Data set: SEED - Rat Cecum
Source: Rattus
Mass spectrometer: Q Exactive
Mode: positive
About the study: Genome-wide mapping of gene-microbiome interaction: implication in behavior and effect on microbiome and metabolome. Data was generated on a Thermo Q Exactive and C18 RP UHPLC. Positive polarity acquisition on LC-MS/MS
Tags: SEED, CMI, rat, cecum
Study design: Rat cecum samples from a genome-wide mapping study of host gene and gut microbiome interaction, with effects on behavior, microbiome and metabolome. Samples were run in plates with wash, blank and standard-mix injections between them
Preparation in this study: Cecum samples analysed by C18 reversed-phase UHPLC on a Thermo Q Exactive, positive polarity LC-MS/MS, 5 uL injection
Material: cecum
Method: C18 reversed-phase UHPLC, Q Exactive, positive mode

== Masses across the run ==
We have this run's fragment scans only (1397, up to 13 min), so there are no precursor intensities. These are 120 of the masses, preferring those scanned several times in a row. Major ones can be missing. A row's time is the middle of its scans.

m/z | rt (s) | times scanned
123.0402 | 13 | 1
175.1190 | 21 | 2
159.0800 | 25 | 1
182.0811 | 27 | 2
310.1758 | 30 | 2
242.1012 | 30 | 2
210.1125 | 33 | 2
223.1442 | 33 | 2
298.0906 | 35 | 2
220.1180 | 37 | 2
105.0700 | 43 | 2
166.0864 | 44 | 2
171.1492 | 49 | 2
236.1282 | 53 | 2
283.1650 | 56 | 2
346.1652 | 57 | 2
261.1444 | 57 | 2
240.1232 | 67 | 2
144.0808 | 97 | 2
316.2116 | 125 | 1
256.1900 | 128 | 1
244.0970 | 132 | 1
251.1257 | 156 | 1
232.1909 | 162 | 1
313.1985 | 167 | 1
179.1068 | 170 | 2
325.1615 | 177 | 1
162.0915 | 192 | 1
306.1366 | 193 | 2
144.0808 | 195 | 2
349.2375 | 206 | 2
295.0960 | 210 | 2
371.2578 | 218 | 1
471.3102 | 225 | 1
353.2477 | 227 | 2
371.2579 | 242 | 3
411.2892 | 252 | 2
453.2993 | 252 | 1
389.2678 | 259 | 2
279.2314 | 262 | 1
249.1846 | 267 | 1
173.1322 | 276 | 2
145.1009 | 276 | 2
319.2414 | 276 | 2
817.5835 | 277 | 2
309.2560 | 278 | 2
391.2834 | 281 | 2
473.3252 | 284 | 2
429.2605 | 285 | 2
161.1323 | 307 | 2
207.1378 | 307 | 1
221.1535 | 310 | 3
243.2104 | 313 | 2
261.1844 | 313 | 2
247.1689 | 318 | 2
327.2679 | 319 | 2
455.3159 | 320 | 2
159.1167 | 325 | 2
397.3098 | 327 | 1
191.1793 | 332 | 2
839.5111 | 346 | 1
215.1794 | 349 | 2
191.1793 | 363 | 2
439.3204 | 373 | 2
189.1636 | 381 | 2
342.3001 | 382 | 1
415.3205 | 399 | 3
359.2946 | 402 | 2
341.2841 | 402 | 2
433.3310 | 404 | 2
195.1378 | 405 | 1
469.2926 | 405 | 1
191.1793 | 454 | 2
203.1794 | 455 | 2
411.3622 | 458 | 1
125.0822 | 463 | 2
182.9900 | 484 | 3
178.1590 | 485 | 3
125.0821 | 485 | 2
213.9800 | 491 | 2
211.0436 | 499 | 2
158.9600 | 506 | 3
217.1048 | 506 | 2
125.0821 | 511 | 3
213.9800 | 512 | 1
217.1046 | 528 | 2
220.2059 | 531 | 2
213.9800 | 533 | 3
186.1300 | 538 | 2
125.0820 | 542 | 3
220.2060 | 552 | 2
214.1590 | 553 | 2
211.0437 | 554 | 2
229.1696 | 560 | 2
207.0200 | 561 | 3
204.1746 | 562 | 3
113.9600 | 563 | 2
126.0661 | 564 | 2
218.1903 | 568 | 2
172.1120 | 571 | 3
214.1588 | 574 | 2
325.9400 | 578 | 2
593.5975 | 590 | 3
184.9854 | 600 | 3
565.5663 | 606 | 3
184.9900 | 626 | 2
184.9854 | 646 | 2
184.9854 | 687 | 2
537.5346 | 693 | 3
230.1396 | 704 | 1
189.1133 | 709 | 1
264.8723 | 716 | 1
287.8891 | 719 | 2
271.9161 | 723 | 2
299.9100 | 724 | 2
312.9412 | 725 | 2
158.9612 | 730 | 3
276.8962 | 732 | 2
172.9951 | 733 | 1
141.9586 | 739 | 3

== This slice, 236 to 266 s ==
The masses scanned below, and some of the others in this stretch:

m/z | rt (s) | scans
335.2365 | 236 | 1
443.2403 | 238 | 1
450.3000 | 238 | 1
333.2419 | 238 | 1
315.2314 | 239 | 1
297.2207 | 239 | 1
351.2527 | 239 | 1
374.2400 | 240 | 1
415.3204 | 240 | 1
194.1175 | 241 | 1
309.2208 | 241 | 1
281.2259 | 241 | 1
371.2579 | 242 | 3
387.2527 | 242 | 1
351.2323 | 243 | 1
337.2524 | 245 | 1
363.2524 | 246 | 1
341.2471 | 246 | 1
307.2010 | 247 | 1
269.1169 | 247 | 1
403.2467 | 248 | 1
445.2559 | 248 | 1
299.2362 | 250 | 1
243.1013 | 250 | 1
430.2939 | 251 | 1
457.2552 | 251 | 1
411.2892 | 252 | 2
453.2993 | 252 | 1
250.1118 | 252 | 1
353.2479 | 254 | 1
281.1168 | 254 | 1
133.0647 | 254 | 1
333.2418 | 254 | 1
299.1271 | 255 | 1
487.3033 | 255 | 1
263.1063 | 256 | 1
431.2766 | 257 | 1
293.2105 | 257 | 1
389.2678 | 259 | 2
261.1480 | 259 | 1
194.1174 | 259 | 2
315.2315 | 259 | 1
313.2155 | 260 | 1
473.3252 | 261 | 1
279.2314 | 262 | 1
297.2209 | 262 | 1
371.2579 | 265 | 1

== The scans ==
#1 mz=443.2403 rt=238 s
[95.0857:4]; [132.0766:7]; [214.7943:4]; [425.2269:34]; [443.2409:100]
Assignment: Tentative composition C24H36NaO6+.

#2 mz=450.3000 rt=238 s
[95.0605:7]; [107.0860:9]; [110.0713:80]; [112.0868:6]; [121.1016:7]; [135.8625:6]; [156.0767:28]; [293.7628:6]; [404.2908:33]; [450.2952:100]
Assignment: Small ions: 156.0767 C6H10N3O2+, 121.1016 C9H13+, 112.0868 C5H10N3+, 110.0713 C5H8N3+, 107.0860 C8H11+, 95.0605 C5H7N2+. Often a marker: 110.0713 (histidine immonium); isomers are possible.

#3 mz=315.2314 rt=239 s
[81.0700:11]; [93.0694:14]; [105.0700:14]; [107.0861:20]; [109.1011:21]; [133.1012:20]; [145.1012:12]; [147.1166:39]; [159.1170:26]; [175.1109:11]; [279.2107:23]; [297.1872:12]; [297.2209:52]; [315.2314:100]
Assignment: Composition C21H31O2+; not identified further. Estimated probability 1.00. Class: Steroids and steroid derivatives.
Peak assignments: 315.2314: C21H31O2+ precursor; 297.2209: C21H29O+; 279.2107: C21H27+; 175.1109: C12H15O+; 159.1170: C12H15+; 147.1166: C11H15+; 145.1012: C11H13+; 133.1012: C10H13+; 109.1011: C8H13+; 107.0861: C8H11+; 105.0700: C8H9+; 93.0694: C7H9+; 81.0700: C6H9+

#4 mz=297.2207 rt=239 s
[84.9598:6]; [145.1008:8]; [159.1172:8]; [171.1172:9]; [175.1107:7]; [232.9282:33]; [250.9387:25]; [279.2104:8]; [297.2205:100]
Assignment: Composition C21H29O+; not identified further. A better scan would help confirm this.

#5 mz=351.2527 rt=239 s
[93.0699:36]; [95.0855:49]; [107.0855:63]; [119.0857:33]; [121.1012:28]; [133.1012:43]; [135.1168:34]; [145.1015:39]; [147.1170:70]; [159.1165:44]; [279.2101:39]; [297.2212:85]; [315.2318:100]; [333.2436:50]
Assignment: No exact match. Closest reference: aphidicolin, CC1(CO)C(O)CCC2(C)C1CCC1CC3CC12CCC3(O)CO ([M+H-H2O]+ 321.2424), shifted by +30.0106 (+CH2O). Ion formula C21H35O4+. The link is tentative.
Peak assignments: 333.2436: C21H33O3+; 315.2318: C21H31O2+; 297.2212: C21H29O+; 159.1165: C12H15+; 147.1170: C11H15+; 145.1015: C11H13+; 135.1168: C10H15+; 133.1012: C10H13+; 121.1012: C9H13+; 119.0857: C9H11+; 107.0855: C8H11+; 95.0855: C7H11+; 93.0699: C7H9+

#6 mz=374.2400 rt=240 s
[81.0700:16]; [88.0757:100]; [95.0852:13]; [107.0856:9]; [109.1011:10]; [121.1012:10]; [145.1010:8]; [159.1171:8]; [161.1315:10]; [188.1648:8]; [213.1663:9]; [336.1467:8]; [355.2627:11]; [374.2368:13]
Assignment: Small ions: 159.1171 C12H15+, 145.1010 C11H13+, 121.1012 C9H13+, 109.1011 C8H13+, 107.0856 C8H11+, 95.0852 C7H11+, 88.0757 C4H10NO+, 81.0700 C6H9+.

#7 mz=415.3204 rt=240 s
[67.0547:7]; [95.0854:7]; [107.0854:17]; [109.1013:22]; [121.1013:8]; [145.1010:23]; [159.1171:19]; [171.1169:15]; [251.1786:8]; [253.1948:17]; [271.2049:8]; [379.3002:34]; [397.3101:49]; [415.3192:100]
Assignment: Composition C27H43O3+; not identified further. Estimated probability 1.00. Class: Steroids and steroid derivatives.
Peak assignments: 415.3192: C27H43O3+ precursor; 397.3101: C27H41O2+; 379.3002: C27H39O+; 271.2049: C19H27O+; 253.1948: C19H25+; 171.1169: C13H15+; 159.1171: C12H15+; 145.1010: C11H13+; 121.1013: C9H13+; 109.1013: C8H13+; 107.0854: C8H11+; 95.0854: C7H11+; 67.0547: C5H7+

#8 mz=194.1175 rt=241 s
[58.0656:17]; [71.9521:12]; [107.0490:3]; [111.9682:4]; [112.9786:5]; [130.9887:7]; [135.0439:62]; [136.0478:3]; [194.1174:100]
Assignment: Likely formula C11H16NO2 ([M]+, ion C11H16NO2+). Estimated probability 0.81.
Peak assignments: 194.1174: C11H16NO2+ precursor; 135.0439: C8H7O2+; 107.0490: C7H7O+; 58.0656: C3H8N+
Structure candidates for C11H16NO2 [M]+, most likely first: 0.48 (4-carboxyphenyl)methyl-trimethylazanium, C[N+](C)(C)Cc1ccc(C(=O)O)cc1; 0.03 (3-carboxyphenyl)methyl-trimethylazanium, C[N+](C)(C)Cc1cccc(C(=O)O)c1; 0.49 other

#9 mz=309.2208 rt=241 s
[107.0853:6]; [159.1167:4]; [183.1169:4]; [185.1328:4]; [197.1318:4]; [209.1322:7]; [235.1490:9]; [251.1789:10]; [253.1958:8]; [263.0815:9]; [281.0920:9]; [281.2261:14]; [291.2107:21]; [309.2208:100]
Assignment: Composition C22H29O+; not identified further. This ion alone may not settle the call. Estimated probability 0.91.
Peak assignments: 309.2208: C22H29O+ precursor; 291.2107: C22H27+; 281.2261: C21H29+; 253.1958: C19H25+; 251.1789: C19H23+; 235.1490: C18H19+; 209.1322: C16H17+; 197.1318: C15H17+; 185.1328: C14H17+; 183.1169: C14H15+; 159.1167: C12H15+; 107.0853: C8H11+

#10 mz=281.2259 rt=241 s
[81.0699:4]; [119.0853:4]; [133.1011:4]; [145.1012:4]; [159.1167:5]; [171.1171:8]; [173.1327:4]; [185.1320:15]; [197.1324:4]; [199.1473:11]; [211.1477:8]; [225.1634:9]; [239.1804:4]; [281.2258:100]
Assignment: Composition C21H29+; not identified further. Estimated probability 0.99.
Peak assignments: 281.2258: C21H29+ precursor; 225.1634: C17H21+; 211.1477: C16H19+; 199.1473: C15H19+; 197.1324: C15H17+; 185.1320: C14H17+; 173.1327: C13H17+; 171.1171: C13H15+; 159.1167: C12H15+; 145.1012: C11H13+; 133.1011: C10H13+; 119.0853: C9H11+; 81.0699: C6H9+

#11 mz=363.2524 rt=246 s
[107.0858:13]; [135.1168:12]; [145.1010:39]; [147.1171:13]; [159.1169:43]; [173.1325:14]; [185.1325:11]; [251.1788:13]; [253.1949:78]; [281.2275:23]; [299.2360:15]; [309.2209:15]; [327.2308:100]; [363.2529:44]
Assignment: Likely formula C22H34O4 ([M+H]+, ion C22H35O4+). Estimated probability 0.83. Class: Steroids and steroid derivatives.
Peak assignments: 363.2529: C22H35O4+ precursor; 327.2308: C22H31O2+; 309.2209: C22H29O+; 299.2360: C21H31O+; 253.1949: C19H25+; 251.1788: C19H23+; 185.1325: C14H17+; 173.1325: C13H17+; 159.1169: C12H15+; 147.1171: C11H15+; 145.1010: C11H13+; 135.1168: C10H15+; 107.0858: C8H11+
Structure candidates, most likely first: 0.12 Dinorhyocholic acid, CC(C(=O)O)C1CCC2C3C(O)C(O)C4CC(O)CCC4(C)C3CCC12C as [M+H-H2O]+; 0.09 CC1C(=O)OC2CC3C4CCC5CC(O)C(O)CC5(C)C4CCC3(C)C21 as [M+H]+; 0.08 CC(C(=O)O)C1CCC2C3CCC4CC(O)CCC4(C)C3C(=O)CC12C as [M+H]+; 0.07 Dinoravicholic acid, CC(C(=O)O)C1C(O)CC2C3C(O)CC4CC(O)CCC4(C)C3CCC21C as [M+H-H2O]+; 0.64 other

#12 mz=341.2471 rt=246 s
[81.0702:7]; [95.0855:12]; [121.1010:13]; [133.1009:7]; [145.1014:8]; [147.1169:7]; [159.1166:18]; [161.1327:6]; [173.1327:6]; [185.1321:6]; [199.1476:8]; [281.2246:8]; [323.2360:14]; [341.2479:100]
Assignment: Likely formula C23H36O4 ([M+H-2H2O]+, ion C23H33O2+). Estimated probability 0.82. Class: Steroids and steroid derivatives.
Peak assignments: 341.2479: C23H33O2+ precursor; 323.2360: C23H31O+; 199.1476: C15H19+; 185.1321: C14H17+; 173.1327: C13H17+; 161.1327: C12H17+; 159.1166: C12H15+; 147.1169: C11H15+; 145.1014: C11H13+; 133.1009: C10H13+; 121.1010: C9H13+; 95.0855: C7H11+; 81.0702: C6H9+
Structure candidates for C23H36O4 [M+H-2H2O]+, most likely first: 0.08 CC(CC(=O)O)C1CCC2C3C=CC4CC(O)CCC4(C)C3CC(O)C12C; 0.03 CC(CC(=O)O)C1C=CC2C3C(O)CC4CC(O)CCC4(C)C3CCC12C (in silico); 0.89 other

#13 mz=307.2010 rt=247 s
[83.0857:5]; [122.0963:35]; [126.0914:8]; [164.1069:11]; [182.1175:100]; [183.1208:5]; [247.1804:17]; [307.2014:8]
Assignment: Tentative composition C17H27N2O3+. Estimated probability 0.51.
Peak assignments: 307.2014: C17H27N2O3+ precursor; 247.1804: C15H23N2O+; 182.1175: C10H16NO2+; 164.1069: C10H14NO+; 126.0914: C7H12NO+; 122.0963: C8H12N+; 83.0857: C6H11+

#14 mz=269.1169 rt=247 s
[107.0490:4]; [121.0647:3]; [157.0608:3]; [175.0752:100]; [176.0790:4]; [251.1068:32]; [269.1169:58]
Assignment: Composition C17H17O3+; not identified further. Estimated probability 1.00.
Peak assignments: 269.1169: C17H17O3+ precursor; 251.1068: C17H15O2+; 175.0752: C11H11O2+

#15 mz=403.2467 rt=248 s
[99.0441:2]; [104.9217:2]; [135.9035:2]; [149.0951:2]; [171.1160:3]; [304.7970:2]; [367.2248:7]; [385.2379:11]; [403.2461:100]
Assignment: Likely formula C24H34O5 ([M+H]+, ion C24H35O5+). Estimated probability 0.70. Class: Steroids and steroid derivatives.
Peak assignments: 403.2461: C24H35O5+ precursor; 385.2379: C24H33O4+; 171.1160: C13H15+; 149.0951: C10H13O+; 99.0441: C5H7O2+

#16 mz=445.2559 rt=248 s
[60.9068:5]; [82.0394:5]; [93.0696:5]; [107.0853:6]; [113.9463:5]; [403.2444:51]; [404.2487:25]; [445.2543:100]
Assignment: Tentative composition C24H38NaO6+. Estimated probability 0.88.
Peak assignments: 445.2543: C24H38NaO6+ precursor; 403.2444: C22H36NaO5+; 107.0853: C8H11+; 93.0696: C7H9+

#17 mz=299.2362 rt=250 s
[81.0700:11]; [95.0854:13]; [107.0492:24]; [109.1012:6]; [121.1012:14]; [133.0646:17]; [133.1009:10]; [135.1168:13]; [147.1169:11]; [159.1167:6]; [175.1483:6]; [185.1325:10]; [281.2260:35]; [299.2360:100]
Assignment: Composition C21H31O+; not identified further. Estimated probability 1.00. Class: Steroids and steroid derivatives.
Peak assignments: 299.2360: C21H31O+ precursor; 281.2260: C21H29+; 185.1325: C14H17+; 175.1483: C13H19+; 159.1167: C12H15+; 147.1169: C11H15+; 135.1168: C10H15+; 133.1009: C10H13+; 133.0646: C9H9O+; 121.1012: C9H13+; 109.1012: C8H13+; 107.0492: C7H7O+; 95.0854: C7H11+; 81.0700: C6H9+

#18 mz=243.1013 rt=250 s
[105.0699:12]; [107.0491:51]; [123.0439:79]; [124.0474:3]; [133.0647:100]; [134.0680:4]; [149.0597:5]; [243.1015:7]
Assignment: [M+H]+ of Equol (C15H14O3); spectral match. Oc1ccc(C2COc3cc(O)ccc3C2)cc1. Belongs to Isoflavonoids.
Peak assignments: 243.1015: C15H15O3+ precursor; 149.0597: C9H9O2+ (piece *C1COc2cc(O)ccc2C1); 133.0647: C9H9O+; 123.0439: C7H7O2+; 107.0491: C7H7O+ hydroxybenzyl; 105.0699: C8H9+

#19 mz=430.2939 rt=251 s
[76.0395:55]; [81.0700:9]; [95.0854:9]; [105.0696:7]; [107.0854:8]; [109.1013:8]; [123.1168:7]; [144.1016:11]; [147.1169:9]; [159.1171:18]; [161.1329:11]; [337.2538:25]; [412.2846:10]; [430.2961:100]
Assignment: Likely glycohyocholic acid, CC(CCC(=O)NCC(=O)O)C1CCC2C3C(O)C(O)C4CC(O)CCC4(C)C3CCC12C (C26H43NO6, [M+H-2H2O]+). Estimated probability 0.80.
Peak assignments: 430.2961: C26H40NO4+ precursor; 412.2846: C26H38NO3+; 161.1329: C12H17+; 159.1171: C12H15+; 147.1169: C11H15+; 144.1016: C7H14NO2+; 123.1168: C9H15+; 109.1013: C8H13+; 107.0854: C8H11+; 105.0696: C8H9+; 95.0854: C7H11+; 81.0700: C6H9+; 76.0395: C2H6NO2+
Structure candidates for C26H43NO6 [M+H-2H2O]+, most likely first: 0.80 glycohyocholic acid, CC(CCC(=O)NCC(=O)O)C1CCC2C3C(O)C(O)C4CC(O)CCC4(C)C3CCC12C; 0.20 other

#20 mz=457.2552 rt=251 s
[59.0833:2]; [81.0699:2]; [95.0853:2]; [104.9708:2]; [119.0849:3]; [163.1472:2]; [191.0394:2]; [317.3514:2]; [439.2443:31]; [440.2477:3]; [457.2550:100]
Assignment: Likely formula C25H38O6 ([M+Na]+, ion C25H38NaO6+). Estimated probability 0.88.
Peak assignments: 457.2550: C25H38NaO6+ precursor; 439.2443: C25H36NaO5+; 163.1472: C12H19+; 119.0849: C9H11+; 95.0853: C7H11+; 81.0699: C6H9+

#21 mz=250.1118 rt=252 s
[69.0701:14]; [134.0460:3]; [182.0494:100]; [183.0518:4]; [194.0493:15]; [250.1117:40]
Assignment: [M+H]+ of C11H15N5S; best candidate, uncertain: N-(3-methylbut-2-enyl)-2-methylsulfanyl-7H-purin-6-amine, CSc1nc(NCC=C(C)C)c2[nH]cnc2n1. Estimated probability 0.62.
Peak assignments: 250.1117: C11H16N5S+ precursor; 194.0493: C7H8N5S+; 182.0494: C6H8N5S+; 69.0701: C5H9+
Structure candidates for C11H15N5S [M+H]+, most likely first: 0.62 N-(3-methylbut-2-enyl)-2-methylsulfanyl-7H-purin-6-amine, CSc1nc(NCC=C(C)C)c2[nH]cnc2n1; 0.38 other

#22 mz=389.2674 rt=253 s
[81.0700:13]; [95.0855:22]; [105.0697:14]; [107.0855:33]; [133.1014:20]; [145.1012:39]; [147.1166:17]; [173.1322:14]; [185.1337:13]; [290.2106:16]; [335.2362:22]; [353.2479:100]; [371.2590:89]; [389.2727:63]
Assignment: [M+H]+ of C24H36O4; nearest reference CC(CCC(=O)O)C1CCC2C3C(=O)CC4CC(=O)CCC4(C)C3CCC12C, or a close isomer.
Peak assignments: 389.2727: C24H37O4+ precursor; 371.2590: C24H35O3+; 353.2479: C24H33O2+; 173.1322: C13H17+; 147.1166: C11H15+; 145.1012: C11H13+; 133.1014: C10H13+; 107.0855: C8H11+; 105.0697: C8H9+; 95.0855: C7H11+; 81.0700: C6H9+

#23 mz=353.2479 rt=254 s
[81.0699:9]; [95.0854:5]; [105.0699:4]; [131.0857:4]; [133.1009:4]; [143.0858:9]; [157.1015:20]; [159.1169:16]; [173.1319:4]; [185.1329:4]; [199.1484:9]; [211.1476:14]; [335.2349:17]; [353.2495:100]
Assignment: Comes out with scan 22, and together they fit one molecule, C24H36O4, as [M+H]+ there and [M+H-2H2O]+ here. The ion is then C24H33O2+.
Peak assignments: 353.2495: C24H33O2+ precursor; 211.1476: C16H19+; 199.1484: C15H19+; 185.1329: C14H17+; 173.1319: C13H17+; 159.1169: C12H15+; 157.1015: C12H13+; 143.0858: C11H11+; 133.1009: C10H13+; 131.0857: C10H11+; 105.0699: C8H9+; 95.0854: C7H11+; 81.0699: C6H9+

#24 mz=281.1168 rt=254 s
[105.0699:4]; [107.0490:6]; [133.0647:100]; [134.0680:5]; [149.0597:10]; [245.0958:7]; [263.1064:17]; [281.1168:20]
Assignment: Composition C18H17O3+; not identified further. Estimated probability 0.98. Class: Furanoid lignans.
Peak assignments: 281.1168: C18H17O3+ precursor; 263.1064: C18H15O2+; 245.0958: C18H13O+; 149.0597: C9H9O2+; 133.0647: C9H9O+; 107.0490: C7H7O+; 105.0699: C8H9+

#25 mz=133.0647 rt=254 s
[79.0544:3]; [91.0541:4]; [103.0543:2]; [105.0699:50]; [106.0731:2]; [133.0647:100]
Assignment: Composition C9H9O+; not identified further. Estimated probability 1.00.
Peak assignments: 133.0647: C9H9O+ precursor; 105.0699: C8H9+; 103.0543: C8H7+; 91.0541: C7H7+; 79.0544: C6H7+

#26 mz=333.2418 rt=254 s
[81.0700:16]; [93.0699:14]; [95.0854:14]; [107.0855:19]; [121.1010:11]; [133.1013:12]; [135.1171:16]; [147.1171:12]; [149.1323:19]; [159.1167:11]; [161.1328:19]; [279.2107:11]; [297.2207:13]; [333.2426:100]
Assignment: Likely formula C21H32O3 ([M+H]+, ion C21H33O3+). Estimated probability 0.93. Class: Steroids and steroid derivatives.
Peak assignments: 333.2426: C21H33O3+ precursor; 297.2207: C21H29O+; 279.2107: C21H27+; 161.1328: C12H17+; 159.1167: C12H15+; 149.1323: C11H17+; 147.1171: C11H15+; 135.1171: C10H15+; 133.1013: C10H13+; 121.1010: C9H13+; 107.0855: C8H11+; 95.0854: C7H11+; 93.0699: C7H9+; 81.0700: C6H9+
Structure candidates for C21H32O3 [M+H]+, most likely first: 0.10 CC12CCC3C(CCC4CC(O)CCC43C)C1CC=C2C(=O)CO (in silico); 0.07 Alfaxalone, CC(=O)C1CCC2C3CCC4CC(O)CCC4(C)C3C(=O)CC12C; 0.06 CC(=O)C1=CC(O)C2C3CCC4CC(O)CCC4(C)C3CCC12C; 0.04 CC(=O)C1CC2C3CCC4CC(O)CCC4(C)C3CCC2(C)C1=O; 0.03 CC(=O)C12OC1CC1C3CCC4CC(O)CCC4(C)C3CCC12C; 0.70 other

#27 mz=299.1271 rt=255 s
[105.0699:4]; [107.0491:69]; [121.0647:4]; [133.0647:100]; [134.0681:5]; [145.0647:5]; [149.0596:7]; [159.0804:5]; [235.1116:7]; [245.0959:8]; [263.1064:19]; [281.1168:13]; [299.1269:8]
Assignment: [M+H]+, C18H18O4, C(c1cccc(O)c1)C1C(=O)OCC1Cc1cccc(O)c1, Enterolactone [level 2].
Peak assignments: 299.1269: C18H19O4+ precursor; 281.1168: C18H17O3+; 263.1064: C18H15O2+; 245.0959: C18H13O+; 235.1116: C17H15O+; 159.0804: C11H11O+; 149.0596: C9H9O2+; 145.0647: C10H9O+; 133.0647: C9H9O+; 121.0647: C8H9O+; 107.0491: C7H7O+ (piece *Cc1cccc(O)c1); 105.0699: C8H9+

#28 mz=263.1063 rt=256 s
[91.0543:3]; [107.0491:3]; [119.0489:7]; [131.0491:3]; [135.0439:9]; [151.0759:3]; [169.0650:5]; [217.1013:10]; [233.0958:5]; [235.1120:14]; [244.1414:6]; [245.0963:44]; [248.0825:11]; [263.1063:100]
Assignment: Elutes with scan 27, and the two masses fit one molecule, C18H18O4, as [M+H]+ there and [M+H-2H2O]+ here. That would make the ion C18H15O2+.
Peak assignments: 263.1063: C18H15O2+ precursor; 248.0825: C17H12O2+•; 245.0963: C18H13O+; 235.1120: C17H15O+; 233.0958: C17H13O+; 217.1013: C17H13+; 169.0650: C12H9O+; 135.0439: C8H7O2+; 131.0491: C9H7O+; 119.0489: C8H7O+; 107.0491: C7H7O+; 91.0543: C7H7+

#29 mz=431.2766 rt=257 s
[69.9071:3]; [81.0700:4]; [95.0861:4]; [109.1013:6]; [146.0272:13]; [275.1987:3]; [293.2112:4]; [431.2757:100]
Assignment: Tentative composition C24H40NaO5+. A better scan would help confirm this. Estimated probability 0.72.
Peak assignments: 431.2757: C24H40NaO5+ precursor; 293.2112: C18H29O3+; 275.1987: C16H28NaO2+; 109.1013: C8H13+; 95.0861: C7H11+; 81.0700: C6H9+

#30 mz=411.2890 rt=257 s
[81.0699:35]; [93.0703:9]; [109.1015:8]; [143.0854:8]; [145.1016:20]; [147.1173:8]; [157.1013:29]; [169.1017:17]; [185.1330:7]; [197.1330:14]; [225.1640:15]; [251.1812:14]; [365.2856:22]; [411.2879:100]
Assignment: Likely formula C27H42O5 ([M+H-2H2O]+, ion C27H39O3+). Estimated probability 0.78. Class: Steroids and steroid derivatives.
Peak assignments: 411.2879: C27H39O3+ precursor; 225.1640: C17H21+; 197.1330: C15H17+; 185.1330: C14H17+; 169.1017: C13H13+; 157.1013: C12H13+; 147.1173: C11H15+; 145.1016: C11H13+; 143.0854: C11H11+; 109.1015: C8H13+; 93.0703: C7H9+; 81.0699: C6H9+

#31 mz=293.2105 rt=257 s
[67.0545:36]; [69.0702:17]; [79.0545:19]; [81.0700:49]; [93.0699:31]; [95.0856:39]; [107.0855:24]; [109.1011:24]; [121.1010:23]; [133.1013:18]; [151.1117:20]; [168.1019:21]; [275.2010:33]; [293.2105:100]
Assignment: Composition C18H29O3+; not identified further. Estimated probability 1.00. Class: Fatty Acyls.
Peak assignments: 293.2105: C18H29O3+ precursor; 275.2010: C18H27O2+; 151.1117: C10H15O+; 133.1013: C10H13+; 121.1010: C9H13+; 109.1011: C8H13+; 107.0855: C8H11+; 95.0856: C7H11+; 93.0699: C7H9+; 81.0700: C6H9+; 79.0545: C6H7+; 69.0702: C5H9+; 67.0545: C5H7+

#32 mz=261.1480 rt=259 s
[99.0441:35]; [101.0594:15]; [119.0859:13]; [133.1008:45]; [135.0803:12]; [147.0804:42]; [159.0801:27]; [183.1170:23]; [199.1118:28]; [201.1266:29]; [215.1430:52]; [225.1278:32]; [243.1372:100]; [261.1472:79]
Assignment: Composition C16H21O3+; not identified further. Estimated probability 1.00.
Peak assignments: 261.1472: C16H21O3+ precursor; 243.1372: C16H19O2+; 225.1278: C16H17O+; 215.1430: C15H19O+; 201.1266: C14H17O+; 199.1118: C14H15O+; 183.1170: C14H15+; 159.0801: C11H11O+; 147.0804: C10H11O+; 135.0803: C9H11O+; 133.1008: C10H13+; 119.0859: C9H11+; 101.0594: C5H9O2+; 99.0441: C5H7O2+

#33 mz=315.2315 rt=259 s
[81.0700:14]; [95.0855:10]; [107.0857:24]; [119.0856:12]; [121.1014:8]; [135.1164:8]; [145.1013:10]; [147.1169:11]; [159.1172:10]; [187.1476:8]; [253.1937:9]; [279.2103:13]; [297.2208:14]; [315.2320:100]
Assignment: Elutes with scan 26, and together they fit one molecule, C21H32O3, as [M+H]+ there and [M+H-H2O]+ here. The ion is then C21H31O2+.
Peak assignments: 315.2320: C21H31O2+ precursor; 297.2208: C21H29O+; 279.2103: C21H27+; 187.1476: C14H19+; 159.1172: C12H15+; 147.1169: C11H15+; 145.1013: C11H13+; 135.1164: C10H15+; 121.1014: C9H13+; 119.0856: C9H11+; 107.0857: C8H11+; 95.0855: C7H11+; 81.0700: C6H9+
Structure candidates, most likely first: 0.44 Alfaxalone, CC(=O)C1CCC2C3CCC4CC(O)CCC4(C)C3C(=O)CC12C as [M+H-H2O]+; 0.08 21-Hydroxypregnenolone, CC12CCC(O)CC1=CCC1C2CCC2(C)C(C(=O)CO)CCC12 as [M+H-H2O]+; 0.07 CC(=O)C1=CC(O)C2C3CCC4CC(O)CCC4(C)C3CCC12C as [M+H-H2O]+; 0.07 CC(=O)C12OC1CC1C3CCC4CC(O)CCC4(C)C3CCC12C as [M+H-H2O]+; 0.06 16-Dehydropregnenolone, CC(=O)C1=CCC2C3CC=C4CC(O)CCC4(C)C3CCC12C as [M+H]+; 0.28 other

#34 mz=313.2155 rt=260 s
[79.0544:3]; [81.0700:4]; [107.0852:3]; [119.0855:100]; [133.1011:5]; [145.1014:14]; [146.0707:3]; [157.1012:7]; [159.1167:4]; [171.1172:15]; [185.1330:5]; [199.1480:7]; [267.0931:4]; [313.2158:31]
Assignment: Composition C21H29O2+; not identified further. Estimated probability 0.95.
Peak assignments: 313.2158: C21H29O2+ precursor; 199.1480: C15H19+; 185.1330: C14H17+; 171.1172: C13H15+; 159.1167: C12H15+; 157.1012: C12H13+; 145.1014: C11H13+; 133.1011: C10H13+; 119.0855: C9H11+

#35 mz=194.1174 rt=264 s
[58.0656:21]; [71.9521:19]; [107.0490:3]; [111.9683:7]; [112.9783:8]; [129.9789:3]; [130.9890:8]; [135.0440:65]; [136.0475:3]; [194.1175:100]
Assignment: Likely formula C11H16NO2 ([M]+, ion C11H16NO2+). Estimated probability 0.81.
Peak assignments: 194.1175: C11H16NO2+ precursor; 135.0440: C8H7O2+; 107.0490: C7H7O+; 58.0656: C3H8N+
Structure candidates for C11H16NO2 [M]+, most likely first: 0.48 (4-carboxyphenyl)methyl-trimethylazanium, C[N+](C)(C)Cc1ccc(C(=O)O)cc1; 0.03 (3-carboxyphenyl)methyl-trimethylazanium, C[N+](C)(C)Cc1cccc(C(=O)O)c1; 0.49 other

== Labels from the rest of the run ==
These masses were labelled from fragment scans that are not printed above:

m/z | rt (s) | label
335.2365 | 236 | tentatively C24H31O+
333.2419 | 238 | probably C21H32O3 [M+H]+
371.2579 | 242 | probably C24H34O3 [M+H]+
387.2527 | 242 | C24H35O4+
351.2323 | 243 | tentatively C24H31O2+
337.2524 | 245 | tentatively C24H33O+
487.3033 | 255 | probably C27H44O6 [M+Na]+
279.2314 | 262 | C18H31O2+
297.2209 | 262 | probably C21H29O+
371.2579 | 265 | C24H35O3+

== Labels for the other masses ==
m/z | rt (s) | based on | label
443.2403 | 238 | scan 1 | tentatively C24H36NaO6+
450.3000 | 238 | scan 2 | not assigned
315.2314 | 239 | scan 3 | C21H31O2+
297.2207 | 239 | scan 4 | probably C21H29O+
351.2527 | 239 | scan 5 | C21H35O4+
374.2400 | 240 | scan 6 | not assigned
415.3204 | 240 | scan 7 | C27H43O3+
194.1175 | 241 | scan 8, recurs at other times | probably C11H16NO2 [M]+ (perhaps background, or a peak's tail)
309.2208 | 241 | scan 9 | probably C22H29O+
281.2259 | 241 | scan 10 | C21H29+
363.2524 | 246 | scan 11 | probably C22H34O4 [M+H]+
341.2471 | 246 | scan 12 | probably C23H36O4 [M+H-2H2O]+
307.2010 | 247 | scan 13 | tentatively C17H27N2O3+
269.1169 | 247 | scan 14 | C17H17O3+
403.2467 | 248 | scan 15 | probably C24H34O5 [M+H]+
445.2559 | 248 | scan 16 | tentatively C24H38NaO6+
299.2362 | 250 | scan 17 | C21H31O+
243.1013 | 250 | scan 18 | putatively Equol, C15H14O3 [M+H]+
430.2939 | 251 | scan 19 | likely glycohyocholic acid, C26H43NO6 [M+H-2H2O]+
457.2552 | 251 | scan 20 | probably C25H38O6 [M+Na]+
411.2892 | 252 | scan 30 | probably C27H42O5 [M+H-2H2O]+
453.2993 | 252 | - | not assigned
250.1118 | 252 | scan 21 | tentatively N-(3-methylbut-2-enyl)-2-methylsulfanyl-7H-purin-6-amine, C11H15N5S [M+H]+
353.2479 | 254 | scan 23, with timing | probably [M+H-2H2O]+ of the molecule that gives 389.2678 (C24H36O4)
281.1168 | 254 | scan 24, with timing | probably [M+H-H2O]+ of the molecule that gives 299.1271 (putatively Enterolactone)
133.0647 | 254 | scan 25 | C9H9O+
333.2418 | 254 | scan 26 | probably C21H32O3 [M+H]+
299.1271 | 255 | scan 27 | putatively Enterolactone, C18H18O4 [M+H]+
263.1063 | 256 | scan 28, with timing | probably [M+H-2H2O]+ of the molecule that gives 299.1271 (putatively Enterolactone)
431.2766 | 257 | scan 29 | tentatively C24H40NaO5+
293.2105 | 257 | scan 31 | C18H29O3+
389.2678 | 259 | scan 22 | tentatively CC(CCC(=O)O)C1CCC2C3C(=O)CC4CC(=O)CCC4(C)C3CCC12C or an isomer, C24H36O4 [M+H]+
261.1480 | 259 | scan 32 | C16H21O3+
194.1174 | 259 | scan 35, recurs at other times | probably C11H16NO2 [M]+ (perhaps background, or a peak's tail)
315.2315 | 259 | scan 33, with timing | probably [M+H-H2O]+ of the molecule that gives 333.2418 (C21H32O3)
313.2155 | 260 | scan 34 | C21H29O2+
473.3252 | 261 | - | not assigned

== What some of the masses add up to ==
- At 254 s, 2 masses probably come from one molecule, C21H32O3: 333.2418 [M+H]+ and 315.2315 [M+H-H2O]+.
- At 255 s, 3 masses probably come from one molecule, putatively Enterolactone (C18H18O4): 299.1271 [M+H]+, 281.1168 [M+H-H2O]+ and 263.1063 [M+H-2H2O]+.
- At 259 s, 2 masses probably come from one molecule, tentatively CC(CCC(=O)O)C1CCC2C3C(=O)CC4CC(=O)CCC4(C)C3CCC12C or an isomer (C24H36O4): 389.2678 [M+H]+ and 353.2479 [M+H-2H2O]+.